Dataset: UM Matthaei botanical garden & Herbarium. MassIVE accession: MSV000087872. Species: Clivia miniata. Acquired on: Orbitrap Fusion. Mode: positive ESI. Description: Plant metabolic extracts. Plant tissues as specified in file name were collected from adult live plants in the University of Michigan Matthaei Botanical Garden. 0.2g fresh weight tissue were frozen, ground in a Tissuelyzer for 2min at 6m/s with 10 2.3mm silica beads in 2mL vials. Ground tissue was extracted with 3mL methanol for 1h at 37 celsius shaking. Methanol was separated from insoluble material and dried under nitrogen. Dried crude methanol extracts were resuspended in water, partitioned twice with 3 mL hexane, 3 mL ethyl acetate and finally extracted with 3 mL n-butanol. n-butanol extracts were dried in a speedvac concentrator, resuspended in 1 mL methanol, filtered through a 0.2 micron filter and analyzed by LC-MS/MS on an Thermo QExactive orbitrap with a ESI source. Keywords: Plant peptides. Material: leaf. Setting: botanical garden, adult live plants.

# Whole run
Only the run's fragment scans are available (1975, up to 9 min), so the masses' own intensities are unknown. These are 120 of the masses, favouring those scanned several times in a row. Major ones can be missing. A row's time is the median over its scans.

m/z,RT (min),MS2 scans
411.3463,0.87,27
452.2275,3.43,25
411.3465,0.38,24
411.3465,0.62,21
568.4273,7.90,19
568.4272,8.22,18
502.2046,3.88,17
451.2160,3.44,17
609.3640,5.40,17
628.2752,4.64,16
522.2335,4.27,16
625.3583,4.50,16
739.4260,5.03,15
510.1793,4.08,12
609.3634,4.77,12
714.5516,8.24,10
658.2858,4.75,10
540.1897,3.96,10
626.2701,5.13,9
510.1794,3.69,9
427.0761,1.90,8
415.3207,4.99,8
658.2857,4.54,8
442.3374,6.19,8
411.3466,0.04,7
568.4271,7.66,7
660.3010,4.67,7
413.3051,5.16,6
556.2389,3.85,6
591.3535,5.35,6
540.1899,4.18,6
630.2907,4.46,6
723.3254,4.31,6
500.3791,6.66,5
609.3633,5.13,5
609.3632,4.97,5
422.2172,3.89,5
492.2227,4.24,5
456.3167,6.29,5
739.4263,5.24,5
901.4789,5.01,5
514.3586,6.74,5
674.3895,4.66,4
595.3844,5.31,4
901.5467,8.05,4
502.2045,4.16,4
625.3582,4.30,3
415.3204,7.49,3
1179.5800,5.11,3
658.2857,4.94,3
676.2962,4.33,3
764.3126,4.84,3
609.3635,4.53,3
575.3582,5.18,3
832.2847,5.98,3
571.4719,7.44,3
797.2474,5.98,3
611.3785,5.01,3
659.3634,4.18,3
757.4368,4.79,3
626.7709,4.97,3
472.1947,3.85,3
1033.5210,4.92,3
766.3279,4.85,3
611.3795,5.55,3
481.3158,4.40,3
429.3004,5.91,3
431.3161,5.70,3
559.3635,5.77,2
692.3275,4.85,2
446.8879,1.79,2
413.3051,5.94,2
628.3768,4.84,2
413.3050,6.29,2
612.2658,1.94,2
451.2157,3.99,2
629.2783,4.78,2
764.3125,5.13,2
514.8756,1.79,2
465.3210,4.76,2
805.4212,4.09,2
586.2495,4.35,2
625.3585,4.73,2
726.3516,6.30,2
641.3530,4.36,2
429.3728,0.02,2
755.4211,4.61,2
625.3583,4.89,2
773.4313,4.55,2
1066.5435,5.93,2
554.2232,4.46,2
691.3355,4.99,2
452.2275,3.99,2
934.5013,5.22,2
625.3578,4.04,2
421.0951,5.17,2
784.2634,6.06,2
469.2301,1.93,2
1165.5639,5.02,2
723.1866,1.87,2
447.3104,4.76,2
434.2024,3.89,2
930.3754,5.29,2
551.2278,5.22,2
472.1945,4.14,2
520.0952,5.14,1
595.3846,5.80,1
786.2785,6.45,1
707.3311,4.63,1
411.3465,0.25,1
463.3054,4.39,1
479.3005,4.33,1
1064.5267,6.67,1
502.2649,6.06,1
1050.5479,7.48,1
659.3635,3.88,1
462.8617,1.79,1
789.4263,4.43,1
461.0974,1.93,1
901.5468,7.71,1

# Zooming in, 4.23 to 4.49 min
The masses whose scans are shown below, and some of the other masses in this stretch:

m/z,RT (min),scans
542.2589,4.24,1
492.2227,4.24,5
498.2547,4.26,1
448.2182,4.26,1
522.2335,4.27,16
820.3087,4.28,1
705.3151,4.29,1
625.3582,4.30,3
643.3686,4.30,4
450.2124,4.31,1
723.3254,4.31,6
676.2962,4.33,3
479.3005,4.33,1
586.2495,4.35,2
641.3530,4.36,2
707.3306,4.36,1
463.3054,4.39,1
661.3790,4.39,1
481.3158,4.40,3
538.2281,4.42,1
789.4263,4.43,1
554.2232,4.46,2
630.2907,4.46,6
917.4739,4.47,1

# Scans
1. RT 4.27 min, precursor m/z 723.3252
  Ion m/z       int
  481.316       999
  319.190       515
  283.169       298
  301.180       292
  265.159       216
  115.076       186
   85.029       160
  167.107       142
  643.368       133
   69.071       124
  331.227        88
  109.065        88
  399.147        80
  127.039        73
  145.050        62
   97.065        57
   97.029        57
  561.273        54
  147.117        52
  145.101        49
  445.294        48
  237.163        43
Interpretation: Likely formula C33H54O15S ([M+H]+, ion C33H55O15S+). (p = 0.82). Likely class: Steroids and steroid derivatives.
Annotated peaks:
- 69.071 C5H9+
- 85.029 C4H5O2+
- 97.029 C5H5O2+
- 97.065 C6H9O+
- 109.065 C7H9O+
- 115.076 C6H11O2+
- 127.039 C6H7O3+
- 145.050 C6H9O4+
- 145.101 C11H13+
- 147.117 C11H15+
- 167.107 C10H15O2+
- 237.163 C18H21+
- 265.159 C19H21O+
- 283.169 C19H23O2+
- 301.180 C19H25O3+
- 319.190 C19H27O4+
- 331.227 C21H31O3+
- 399.147 C19H27O7S+
- 561.273 C27H45O10S+
- 643.368 C33H55O12+ loss of SO3

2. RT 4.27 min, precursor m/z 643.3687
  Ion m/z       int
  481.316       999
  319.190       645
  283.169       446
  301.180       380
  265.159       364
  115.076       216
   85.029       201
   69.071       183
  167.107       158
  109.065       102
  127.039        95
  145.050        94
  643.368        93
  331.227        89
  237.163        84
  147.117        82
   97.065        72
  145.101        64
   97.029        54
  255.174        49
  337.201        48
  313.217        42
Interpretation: Likely formula C33H54O12 ([M+H]+, ion C33H55O12+). (p = 0.99). Likely class: Steroids and steroid derivatives.
Annotated peaks:
- 69.071 C5H9+
- 85.029 C4H5O2+
- 97.029 C5H5O2+
- 97.065 C6H9O+
- 109.065 C7H9O+
- 115.076 C6H11O2+
- 127.039 C6H7O3+
- 145.050 C6H9O4+
- 145.101 C11H13+
- 147.117 C11H15+
- 167.107 C10H15O2+
- 237.163 C18H21+
- 255.174 C18H23O+
- 265.159 C19H21O+
- 283.169 C19H23O2+
- 301.180 C19H25O3+
- 313.217 C21H29O2+
- 319.190 C19H27O4+
- 331.227 C21H31O3+
- 337.201 C19H29O5+
- 481.316 C27H45O7+
- 643.368 C33H55O12+ precursor

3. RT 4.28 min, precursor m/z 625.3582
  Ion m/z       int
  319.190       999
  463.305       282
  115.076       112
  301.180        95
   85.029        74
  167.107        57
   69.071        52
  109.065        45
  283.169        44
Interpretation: Likely formula C33H52O11 ([M+H]+, ion C33H53O11+). (p = 0.86). Likely class: Steroids and steroid derivatives.
Annotated peaks:
- 69.071 C5H9+
- 85.029 C4H5O2+
- 109.065 C7H9O+
- 115.076 C6H11O2+
- 167.107 C10H15O2+
- 283.169 C19H23O2+
- 301.180 C19H25O3+
- 319.190 C19H27O4+
- 463.305 C27H43O6+

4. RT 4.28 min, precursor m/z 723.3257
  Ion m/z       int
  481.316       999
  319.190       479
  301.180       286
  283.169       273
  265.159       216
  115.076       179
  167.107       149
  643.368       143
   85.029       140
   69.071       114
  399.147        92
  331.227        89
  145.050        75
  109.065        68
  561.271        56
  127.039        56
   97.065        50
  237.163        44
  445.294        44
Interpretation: Likely formula C33H54O15S ([M+H]+, ion C33H55O15S+). (p = 0.82).
Annotated peaks:
- 69.071 C5H9+
- 85.029 C4H5O2+
- 97.065 C6H9O+
- 109.065 C7H9O+
- 115.076 C6H11O2+
- 127.039 C6H7O3+
- 145.050 C6H9O4+
- 167.107 C10H15O2+
- 237.163 C18H21+
- 265.159 C19H21O+
- 283.169 C19H23O2+
- 301.180 C19H25O3+
- 319.190 C19H27O4+
- 331.227 C21H31O3+
- 399.147 C19H27O7S+
- 643.368 C33H55O12+ loss of SO3

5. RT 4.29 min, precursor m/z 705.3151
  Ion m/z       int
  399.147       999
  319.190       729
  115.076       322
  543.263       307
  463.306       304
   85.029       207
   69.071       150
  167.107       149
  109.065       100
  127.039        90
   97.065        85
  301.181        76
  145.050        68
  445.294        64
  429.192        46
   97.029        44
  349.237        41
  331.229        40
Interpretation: Comes out with scan 1, and the two masses fit one molecule, C33H54O15S, as [M+H]+ there and [M+H-H2O]+ here. The ion is then C33H53O14S+.
Annotated peaks:
- 69.071 C5H9+
- 85.029 C4H5O2+
- 97.029 C5H5O2+
- 97.065 C6H9O+
- 109.065 C7H9O+
- 115.076 C6H11O2+
- 127.039 C6H7O3+
- 145.050 C6H9O4+
- 167.107 C10H15O2+
- 301.181 C19H25O3+
- 319.190 C19H27O4+
- 331.229 C18H35O3S+
- 349.237 C21H33O4+
- 399.147 C19H27O7S+
- 429.192 C21H33O7S+
- 463.306 C27H43O6+
- 543.263 C27H43O9S+

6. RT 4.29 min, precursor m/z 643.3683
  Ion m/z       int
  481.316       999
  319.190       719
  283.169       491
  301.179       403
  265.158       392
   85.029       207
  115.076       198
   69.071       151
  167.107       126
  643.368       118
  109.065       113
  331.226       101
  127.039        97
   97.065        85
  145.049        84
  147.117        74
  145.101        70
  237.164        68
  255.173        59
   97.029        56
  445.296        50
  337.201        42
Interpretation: Likely formula C33H54O12 ([M+H]+, ion C33H55O12+). (p = 0.99). Likely class: Steroids and steroid derivatives.
Annotated peaks:
- 69.071 C5H9+
- 85.029 C4H5O2+
- 97.029 C5H5O2+
- 97.065 C6H9O+
- 109.065 C7H9O+
- 115.076 C6H11O2+
- 127.039 C6H7O3+
- 145.049 C6H9O4+
- 145.101 C11H13+
- 147.117 C11H15+
- 167.107 C10H15O2+
- 237.164 C18H21+
- 255.173 C18H23O+
- 265.158 C19H21O+
- 283.169 C19H23O2+
- 301.179 C19H25O3+
- 319.190 C19H27O4+
- 331.226 C21H31O3+
- 337.201 C19H29O5+
- 445.296 C27H41O5+
- 481.316 C27H45O7+
- 643.368 C33H55O12+ precursor

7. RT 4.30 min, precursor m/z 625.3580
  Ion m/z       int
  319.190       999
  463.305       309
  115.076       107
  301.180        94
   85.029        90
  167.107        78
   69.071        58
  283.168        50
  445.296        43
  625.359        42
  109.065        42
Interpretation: Likely formula C33H52O11 ([M+H]+, ion C33H53O11+). (p = 0.86). Likely class: Steroids and steroid derivatives.
Annotated peaks:
- 69.071 C5H9+
- 85.029 C4H5O2+
- 109.065 C7H9O+
- 115.076 C6H11O2+
- 167.107 C10H15O2+
- 283.168 C19H23O2+
- 301.180 C19H25O3+
- 319.190 C19H27O4+
- 445.296 C27H41O5+
- 463.305 C27H43O6+
- 625.359 C33H53O11+ precursor

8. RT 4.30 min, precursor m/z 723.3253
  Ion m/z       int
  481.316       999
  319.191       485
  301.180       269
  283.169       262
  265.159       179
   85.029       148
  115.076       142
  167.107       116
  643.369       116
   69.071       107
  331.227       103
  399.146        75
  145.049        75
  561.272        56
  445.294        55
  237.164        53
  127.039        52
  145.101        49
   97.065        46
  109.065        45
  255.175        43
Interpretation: Likely formula C33H54O15S ([M+H]+, ion C33H55O15S+). (p = 0.82). Likely class: Steroids and steroid derivatives.
Annotated peaks:
- 69.071 C5H9+
- 85.029 C4H5O2+
- 97.065 C6H9O+
- 109.065 C7H9O+
- 115.076 C6H11O2+
- 127.039 C6H7O3+
- 145.049 C6H9O4+
- 145.101 C11H13+
- 167.107 C10H15O2+
- 237.164 C18H21+
- 255.175 C18H23O+
- 265.159 C19H21O+
- 283.169 C19H23O2+
- 301.180 C19H25O3+
- 319.191 C19H27O4+
- 331.227 C21H31O3+
- 399.146 C19H27O7S+
- 561.272 C27H45O10S+
- 643.369 C33H55O12+ loss of SO3

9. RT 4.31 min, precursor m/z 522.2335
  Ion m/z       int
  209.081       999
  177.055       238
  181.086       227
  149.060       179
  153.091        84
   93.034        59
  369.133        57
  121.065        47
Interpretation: Likely formula C26H32O10 ([M+NH4]+, ion C26H36NO10+). (p = 0.96).
Annotated peaks:
- 93.034 C6H5O+
- 121.065 C8H9O+
- 149.060 C9H9O2+
- 153.091 C9H13O2+
- 177.055 C10H9O3+
- 181.086 C10H13O3+
- 209.081 C11H13O4+

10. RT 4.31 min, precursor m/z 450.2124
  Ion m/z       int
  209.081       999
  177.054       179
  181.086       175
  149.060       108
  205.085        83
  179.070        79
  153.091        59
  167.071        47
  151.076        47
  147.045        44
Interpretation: The ion is C23H32NO8+. (p = 0.95).
Annotated peaks:
- 147.045 C9H7O2+
- 149.060 C9H9O2+
- 151.076 C9H11O2+
- 153.091 C9H13O2+
- 167.071 C9H11O3+
- 177.054 C10H9O3+
- 179.070 C10H11O3+
- 181.086 C10H13O3+
- 205.085 C12H13O3+
- 209.081 C11H13O4+

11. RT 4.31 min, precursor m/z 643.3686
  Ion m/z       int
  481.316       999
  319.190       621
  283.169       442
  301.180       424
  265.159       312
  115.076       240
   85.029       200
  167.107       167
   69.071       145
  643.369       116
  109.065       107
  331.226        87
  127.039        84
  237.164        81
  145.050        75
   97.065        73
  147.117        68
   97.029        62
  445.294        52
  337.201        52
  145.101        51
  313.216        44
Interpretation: Likely formula C33H54O12 ([M+H]+, ion C33H55O12+). (p = 0.99). Likely class: Steroids and steroid derivatives.
Annotated peaks:
- 69.071 C5H9+
- 85.029 C4H5O2+
- 97.029 C5H5O2+
- 97.065 C6H9O+
- 109.065 C7H9O+
- 115.076 C6H11O2+
- 127.039 C6H7O3+
- 145.050 C6H9O4+
- 145.101 C11H13+
- 147.117 C11H15+
- 167.107 C10H15O2+
- 237.164 C18H21+
- 265.159 C19H21O+
- 283.169 C19H23O2+
- 301.180 C19H25O3+
- 313.216 C21H29O2+
- 319.190 C19H27O4+
- 331.226 C21H31O3+
- 337.201 C19H29O5+
- 445.294 C27H41O5+
- 481.316 C27H45O7+
- 643.369 C33H55O12+ precursor

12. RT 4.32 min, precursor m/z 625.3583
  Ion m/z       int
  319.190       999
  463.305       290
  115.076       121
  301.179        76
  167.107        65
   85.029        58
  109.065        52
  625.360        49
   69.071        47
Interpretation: Likely formula C33H52O11 ([M+H]+, ion C33H53O11+). (p = 0.86). Likely class: Steroids and steroid derivatives.
Annotated peaks:
- 69.071 C5H9+
- 85.029 C4H5O2+
- 109.065 C7H9O+
- 115.076 C6H11O2+
- 167.107 C10H15O2+
- 301.179 C19H25O3+
- 319.190 C19H27O4+
- 463.305 C27H43O6+
- 625.360 C33H53O11+ precursor

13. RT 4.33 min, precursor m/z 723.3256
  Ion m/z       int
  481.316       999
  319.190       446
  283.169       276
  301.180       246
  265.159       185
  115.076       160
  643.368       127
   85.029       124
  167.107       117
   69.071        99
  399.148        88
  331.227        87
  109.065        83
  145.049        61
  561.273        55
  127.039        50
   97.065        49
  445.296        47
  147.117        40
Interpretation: Likely formula C33H54O15S ([M+H]+, ion C33H55O15S+). (p = 0.82). Likely class: Steroids and steroid derivatives.
Annotated peaks:
- 69.071 C5H9+
- 85.029 C4H5O2+
- 97.065 C6H9O+
- 109.065 C7H9O+
- 115.076 C6H11O2+
- 127.039 C6H7O3+
- 145.049 C6H9O4+
- 147.117 C11H15+
- 167.107 C10H15O2+
- 265.159 C19H21O+
- 283.169 C19H23O2+
- 301.180 C19H25O3+
- 319.190 C19H27O4+
- 331.227 C21H31O3+
- 399.148 C19H27O7S+
- 445.296 C27H41O5+
- 561.273 C27H45O10S+
- 643.368 C33H55O12+ loss of SO3

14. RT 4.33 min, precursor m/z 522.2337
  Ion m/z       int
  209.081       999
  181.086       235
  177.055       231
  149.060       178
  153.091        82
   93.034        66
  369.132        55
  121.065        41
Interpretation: Likely formula C26H32O10 ([M+NH4]+, ion C26H36NO10+). (p = 0.96).
Annotated peaks:
- 93.034 C6H5O+
- 121.065 C8H9O+
- 149.060 C9H9O2+
- 153.091 C9H13O2+
- 177.055 C10H9O3+
- 181.086 C10H13O3+
- 209.081 C11H13O4+

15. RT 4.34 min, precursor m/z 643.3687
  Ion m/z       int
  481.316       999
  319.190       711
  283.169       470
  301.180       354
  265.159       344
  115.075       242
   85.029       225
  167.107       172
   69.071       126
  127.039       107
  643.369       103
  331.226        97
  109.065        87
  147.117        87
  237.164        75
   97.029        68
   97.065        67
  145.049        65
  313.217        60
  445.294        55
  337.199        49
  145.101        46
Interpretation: Likely formula C33H54O12 ([M+H]+, ion C33H55O12+). (p = 0.99).
Annotated peaks:
- 69.071 C5H9+
- 85.029 C4H5O2+
- 97.029 C5H5O2+
- 97.065 C6H9O+
- 109.065 C7H9O+
- 115.075 C6H11O2+
- 127.039 C6H7O3+
- 145.049 C6H9O4+
- 145.101 C11H13+
- 147.117 C11H15+
- 167.107 C10H15O2+
- 237.164 C18H21+
- 265.159 C19H21O+
- 283.169 C19H23O2+
- 301.180 C19H25O3+
- 313.217 C21H29O2+
- 319.190 C19H27O4+
- 331.226 C21H31O3+
- 445.294 C27H41O5+
- 481.316 C27H45O7+
- 643.369 C33H55O12+ precursor

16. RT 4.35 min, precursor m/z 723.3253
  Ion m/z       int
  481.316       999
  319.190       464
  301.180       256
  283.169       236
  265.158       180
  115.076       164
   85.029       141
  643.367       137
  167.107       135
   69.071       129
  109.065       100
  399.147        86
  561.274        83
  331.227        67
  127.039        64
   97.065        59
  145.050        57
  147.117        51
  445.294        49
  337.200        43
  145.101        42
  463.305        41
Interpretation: Likely formula C33H54O15S ([M+H]+, ion C33H55O15S+). (p = 0.82). Likely class: Steroids and steroid derivatives.
Annotated peaks:
- 69.071 C5H9+
- 85.029 C4H5O2+
- 97.065 C6H9O+
- 109.065 C7H9O+
- 115.076 C6H11O2+
- 127.039 C6H7O3+
- 145.050 C6H9O4+
- 145.101 C11H13+
- 147.117 C11H15+
- 167.107 C10H15O2+
- 265.158 C19H21O+
- 283.169 C19H23O2+
- 301.180 C19H25O3+
- 319.190 C19H27O4+
- 331.227 C21H31O3+
- 399.147 C19H27O7S+
- 561.274 C27H45O10S+
- 643.367 C33H55O12+ loss of SO3

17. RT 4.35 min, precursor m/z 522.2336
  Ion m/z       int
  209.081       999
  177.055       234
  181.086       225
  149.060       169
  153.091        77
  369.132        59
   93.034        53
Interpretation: Likely formula C26H32O10 ([M+NH4]+, ion C26H36NO10+). (p = 0.96).
Annotated peaks:
- 93.034 C6H5O+
- 149.060 C9H9O2+
- 153.091 C9H13O2+
- 177.055 C10H9O3+
- 181.086 C10H13O3+
- 209.081 C11H13O4+

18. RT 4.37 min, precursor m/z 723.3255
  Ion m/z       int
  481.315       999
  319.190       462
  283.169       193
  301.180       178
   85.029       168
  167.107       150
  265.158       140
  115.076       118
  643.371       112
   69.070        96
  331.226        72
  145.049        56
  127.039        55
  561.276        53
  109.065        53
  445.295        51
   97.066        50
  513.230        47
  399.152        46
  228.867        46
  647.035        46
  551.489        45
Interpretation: Likely formula C33H54O15S ([M+H]+, ion C33H55O15S+). (p = 0.81). Likely class: Steroids and steroid derivatives.
Annotated peaks:
- 69.070 C5H9+
- 85.029 C4H5O2+
- 97.066 C6H9O+
- 109.065 C7H9O+
- 115.076 C6H11O2+
- 127.039 C6H7O3+
- 145.049 C6H9O4+
- 167.107 C10H15O2+
- 265.158 C19H21O+
- 283.169 C19H23O2+
- 301.180 C19H25O3+
- 319.190 C19H27O4+
- 331.226 C21H31O3+
- 399.152 C15H27O12+
- 643.371 C33H55O12+ loss of SO3

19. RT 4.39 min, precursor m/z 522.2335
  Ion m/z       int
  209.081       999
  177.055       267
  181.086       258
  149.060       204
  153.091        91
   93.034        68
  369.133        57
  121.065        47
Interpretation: Likely formula C26H32O10 ([M+NH4]+, ion C26H36NO10+). (p = 0.96).
Annotated peaks:
- 93.034 C6H5O+
- 121.065 C8H9O+
- 149.060 C9H9O2+
- 153.091 C9H13O2+
- 177.055 C10H9O3+
- 181.086 C10H13O3+
- 209.081 C11H13O4+

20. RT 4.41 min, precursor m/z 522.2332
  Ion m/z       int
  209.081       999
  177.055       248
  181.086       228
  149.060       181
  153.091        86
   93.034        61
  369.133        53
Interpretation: Likely formula C26H32O10 ([M+NH4]+, ion C26H36NO10+). (p = 0.96).
Annotated peaks:
- 93.034 C6H5O+
- 149.060 C9H9O2+
- 153.091 C9H13O2+
- 177.055 C10H9O3+
- 181.086 C10H13O3+
- 209.081 C11H13O4+

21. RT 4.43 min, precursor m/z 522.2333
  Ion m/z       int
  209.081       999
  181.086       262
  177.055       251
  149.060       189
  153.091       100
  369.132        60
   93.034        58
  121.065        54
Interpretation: Likely formula C26H32O10 ([M+NH4]+, ion C26H36NO10+). (p = 0.96).
Annotated peaks:
- 93.034 C6H5O+
- 121.065 C8H9O+
- 149.060 C9H9O2+
- 153.091 C9H13O2+
- 177.055 C10H9O3+
- 181.086 C10H13O3+
- 209.081 C11H13O4+

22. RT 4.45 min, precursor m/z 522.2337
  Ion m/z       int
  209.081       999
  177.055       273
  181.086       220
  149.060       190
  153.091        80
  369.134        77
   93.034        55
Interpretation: Likely formula C26H32O10 ([M+NH4]+, ion C26H36NO10+). (p = 0.96).
Annotated peaks:
- 93.034 C6H5O+
- 149.060 C9H9O2+
- 153.091 C9H13O2+
- 177.055 C10H9O3+
- 181.086 C10H13O3+
- 209.081 C11H13O4+

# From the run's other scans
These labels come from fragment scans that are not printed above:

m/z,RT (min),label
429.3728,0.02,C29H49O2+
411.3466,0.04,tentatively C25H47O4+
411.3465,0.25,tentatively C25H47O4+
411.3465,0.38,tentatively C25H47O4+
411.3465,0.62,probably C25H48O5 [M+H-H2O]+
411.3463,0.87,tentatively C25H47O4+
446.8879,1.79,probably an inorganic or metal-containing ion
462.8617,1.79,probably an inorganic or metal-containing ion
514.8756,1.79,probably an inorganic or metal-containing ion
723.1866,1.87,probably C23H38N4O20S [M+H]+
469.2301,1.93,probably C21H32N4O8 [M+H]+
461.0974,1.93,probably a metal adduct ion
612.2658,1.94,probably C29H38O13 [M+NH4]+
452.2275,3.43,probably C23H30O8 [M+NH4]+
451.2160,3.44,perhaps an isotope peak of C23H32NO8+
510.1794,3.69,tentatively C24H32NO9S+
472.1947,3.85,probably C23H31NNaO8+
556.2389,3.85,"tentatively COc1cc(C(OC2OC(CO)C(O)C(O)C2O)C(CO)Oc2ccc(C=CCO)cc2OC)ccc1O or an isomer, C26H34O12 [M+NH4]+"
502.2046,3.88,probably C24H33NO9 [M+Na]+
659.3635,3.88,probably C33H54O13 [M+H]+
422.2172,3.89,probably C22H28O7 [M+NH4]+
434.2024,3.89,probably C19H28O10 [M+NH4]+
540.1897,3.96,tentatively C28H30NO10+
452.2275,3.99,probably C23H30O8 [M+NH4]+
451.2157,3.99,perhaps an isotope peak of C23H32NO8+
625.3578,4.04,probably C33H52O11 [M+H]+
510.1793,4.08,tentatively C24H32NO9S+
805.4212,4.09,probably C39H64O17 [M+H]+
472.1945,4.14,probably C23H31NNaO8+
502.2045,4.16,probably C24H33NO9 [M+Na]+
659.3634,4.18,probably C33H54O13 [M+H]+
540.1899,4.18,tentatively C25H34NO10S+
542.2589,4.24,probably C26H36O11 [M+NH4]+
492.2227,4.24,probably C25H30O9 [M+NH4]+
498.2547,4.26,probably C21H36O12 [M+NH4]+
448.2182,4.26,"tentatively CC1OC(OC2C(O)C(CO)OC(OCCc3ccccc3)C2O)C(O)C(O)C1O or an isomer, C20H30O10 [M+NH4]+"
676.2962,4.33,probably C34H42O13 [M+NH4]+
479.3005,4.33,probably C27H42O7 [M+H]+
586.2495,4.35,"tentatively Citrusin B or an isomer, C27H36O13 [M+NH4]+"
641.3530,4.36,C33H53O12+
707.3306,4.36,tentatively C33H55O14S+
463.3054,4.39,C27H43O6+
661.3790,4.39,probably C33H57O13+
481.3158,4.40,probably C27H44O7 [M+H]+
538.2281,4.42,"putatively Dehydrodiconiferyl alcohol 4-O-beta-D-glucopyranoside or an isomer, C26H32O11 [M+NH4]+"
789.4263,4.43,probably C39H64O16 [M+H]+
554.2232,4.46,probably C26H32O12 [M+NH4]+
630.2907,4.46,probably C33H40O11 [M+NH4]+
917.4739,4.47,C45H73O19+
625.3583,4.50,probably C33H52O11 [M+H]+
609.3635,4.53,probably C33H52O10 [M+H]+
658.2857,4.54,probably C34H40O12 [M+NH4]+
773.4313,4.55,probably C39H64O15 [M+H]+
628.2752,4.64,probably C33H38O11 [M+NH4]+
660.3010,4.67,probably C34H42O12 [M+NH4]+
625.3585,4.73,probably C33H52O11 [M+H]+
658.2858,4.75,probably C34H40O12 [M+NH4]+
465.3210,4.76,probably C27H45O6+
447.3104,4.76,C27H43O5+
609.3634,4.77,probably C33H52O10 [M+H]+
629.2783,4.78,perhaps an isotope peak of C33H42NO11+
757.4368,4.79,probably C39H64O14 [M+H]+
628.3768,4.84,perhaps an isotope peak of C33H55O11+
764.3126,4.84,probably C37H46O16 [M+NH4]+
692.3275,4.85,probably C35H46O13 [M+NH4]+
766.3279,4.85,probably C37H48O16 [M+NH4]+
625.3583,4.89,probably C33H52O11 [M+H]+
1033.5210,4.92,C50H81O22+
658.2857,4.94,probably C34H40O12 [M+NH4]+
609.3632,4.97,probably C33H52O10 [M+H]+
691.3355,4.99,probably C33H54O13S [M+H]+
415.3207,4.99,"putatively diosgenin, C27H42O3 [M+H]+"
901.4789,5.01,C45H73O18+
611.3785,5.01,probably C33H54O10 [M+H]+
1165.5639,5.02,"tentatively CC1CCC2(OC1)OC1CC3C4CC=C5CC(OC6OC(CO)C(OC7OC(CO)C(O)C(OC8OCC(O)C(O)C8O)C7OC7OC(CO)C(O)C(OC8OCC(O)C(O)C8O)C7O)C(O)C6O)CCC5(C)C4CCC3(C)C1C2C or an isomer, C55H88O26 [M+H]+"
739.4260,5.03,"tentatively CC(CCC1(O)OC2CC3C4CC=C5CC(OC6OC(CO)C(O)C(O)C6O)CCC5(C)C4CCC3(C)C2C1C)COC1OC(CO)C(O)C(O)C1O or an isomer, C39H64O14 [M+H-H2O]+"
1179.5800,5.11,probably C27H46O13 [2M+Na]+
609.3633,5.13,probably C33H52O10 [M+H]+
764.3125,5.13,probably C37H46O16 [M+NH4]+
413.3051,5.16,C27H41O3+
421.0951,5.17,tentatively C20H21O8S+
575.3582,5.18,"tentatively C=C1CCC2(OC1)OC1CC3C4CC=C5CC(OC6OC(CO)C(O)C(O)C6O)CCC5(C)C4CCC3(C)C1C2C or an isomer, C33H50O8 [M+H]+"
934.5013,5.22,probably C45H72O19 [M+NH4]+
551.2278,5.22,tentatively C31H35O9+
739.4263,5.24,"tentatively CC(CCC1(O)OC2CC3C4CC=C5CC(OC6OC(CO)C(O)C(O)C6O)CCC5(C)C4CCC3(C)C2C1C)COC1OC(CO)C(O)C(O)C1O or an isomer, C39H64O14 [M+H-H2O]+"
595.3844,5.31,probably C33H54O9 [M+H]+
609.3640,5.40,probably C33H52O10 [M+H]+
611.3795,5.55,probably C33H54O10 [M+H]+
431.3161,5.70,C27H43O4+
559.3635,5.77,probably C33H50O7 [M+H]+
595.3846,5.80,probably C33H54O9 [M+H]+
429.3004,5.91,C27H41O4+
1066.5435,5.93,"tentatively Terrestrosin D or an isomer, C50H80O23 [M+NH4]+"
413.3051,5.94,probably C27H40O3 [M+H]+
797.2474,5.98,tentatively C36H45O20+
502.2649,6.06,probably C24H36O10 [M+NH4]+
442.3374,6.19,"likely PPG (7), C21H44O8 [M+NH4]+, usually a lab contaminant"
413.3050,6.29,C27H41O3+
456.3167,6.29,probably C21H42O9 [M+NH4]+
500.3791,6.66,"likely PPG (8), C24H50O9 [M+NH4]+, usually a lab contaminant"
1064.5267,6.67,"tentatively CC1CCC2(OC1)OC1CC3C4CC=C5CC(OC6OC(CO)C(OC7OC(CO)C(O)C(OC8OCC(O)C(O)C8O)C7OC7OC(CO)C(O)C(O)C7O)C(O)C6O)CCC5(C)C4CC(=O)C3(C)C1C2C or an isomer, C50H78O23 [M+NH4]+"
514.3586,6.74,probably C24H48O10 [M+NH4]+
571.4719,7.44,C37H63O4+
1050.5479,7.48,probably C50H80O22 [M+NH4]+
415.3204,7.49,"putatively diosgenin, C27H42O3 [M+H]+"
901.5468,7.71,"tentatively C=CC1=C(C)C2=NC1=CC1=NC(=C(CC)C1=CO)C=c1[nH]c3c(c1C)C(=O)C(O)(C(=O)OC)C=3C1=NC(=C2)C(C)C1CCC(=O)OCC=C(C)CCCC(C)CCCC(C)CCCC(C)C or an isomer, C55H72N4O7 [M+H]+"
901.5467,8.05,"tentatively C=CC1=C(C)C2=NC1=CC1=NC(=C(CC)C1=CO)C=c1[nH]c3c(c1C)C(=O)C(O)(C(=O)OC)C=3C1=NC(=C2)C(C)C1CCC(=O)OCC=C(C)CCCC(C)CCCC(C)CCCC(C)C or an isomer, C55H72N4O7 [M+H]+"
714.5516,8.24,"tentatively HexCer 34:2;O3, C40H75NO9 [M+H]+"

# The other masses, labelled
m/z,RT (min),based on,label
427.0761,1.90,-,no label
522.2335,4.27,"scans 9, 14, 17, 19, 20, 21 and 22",probably C26H32O10 [M+NH4]+
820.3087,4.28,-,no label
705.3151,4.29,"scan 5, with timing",probably [M+H-H2O]+ of the molecule that gives 723.3254 (C33H54O15S)
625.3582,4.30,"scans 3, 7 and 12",probably C33H52O11 [M+H]+
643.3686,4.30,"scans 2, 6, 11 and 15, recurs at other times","probably C33H54O12 [M+H]+ (perhaps background, or a peak's tail)"
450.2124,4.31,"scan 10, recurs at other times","C23H32NO8+ (perhaps background, or a peak's tail)"
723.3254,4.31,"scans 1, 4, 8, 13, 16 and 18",probably C33H54O15S [M+H]+
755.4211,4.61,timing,probably [M+H-H2O]+ of the molecule that gives 773.4313 (C39H64O15)
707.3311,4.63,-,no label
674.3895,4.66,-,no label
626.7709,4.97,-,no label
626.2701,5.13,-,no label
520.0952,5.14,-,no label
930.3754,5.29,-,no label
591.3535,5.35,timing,probably [M+H-H2O]+ of the molecule that gives 609.3640 (C33H52O10)
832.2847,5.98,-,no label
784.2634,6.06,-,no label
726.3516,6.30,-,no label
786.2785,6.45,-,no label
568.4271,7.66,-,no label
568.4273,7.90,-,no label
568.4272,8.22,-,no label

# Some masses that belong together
- At 4.31 min, 2 masses probably come from one molecule, C33H54O15S: 723.3254 [M+H]+ and 705.3151 [M+H-H2O]+.
- At 4.55 min, 2 masses probably come from one molecule, C39H64O15: 773.4313 [M+H]+ and 755.4211 [M+H-H2O]+.
- At 5.40 min, 2 masses probably come from one molecule, C33H52O10: 609.3640 [M+H]+ and 591.3535 [M+H-H2O]+.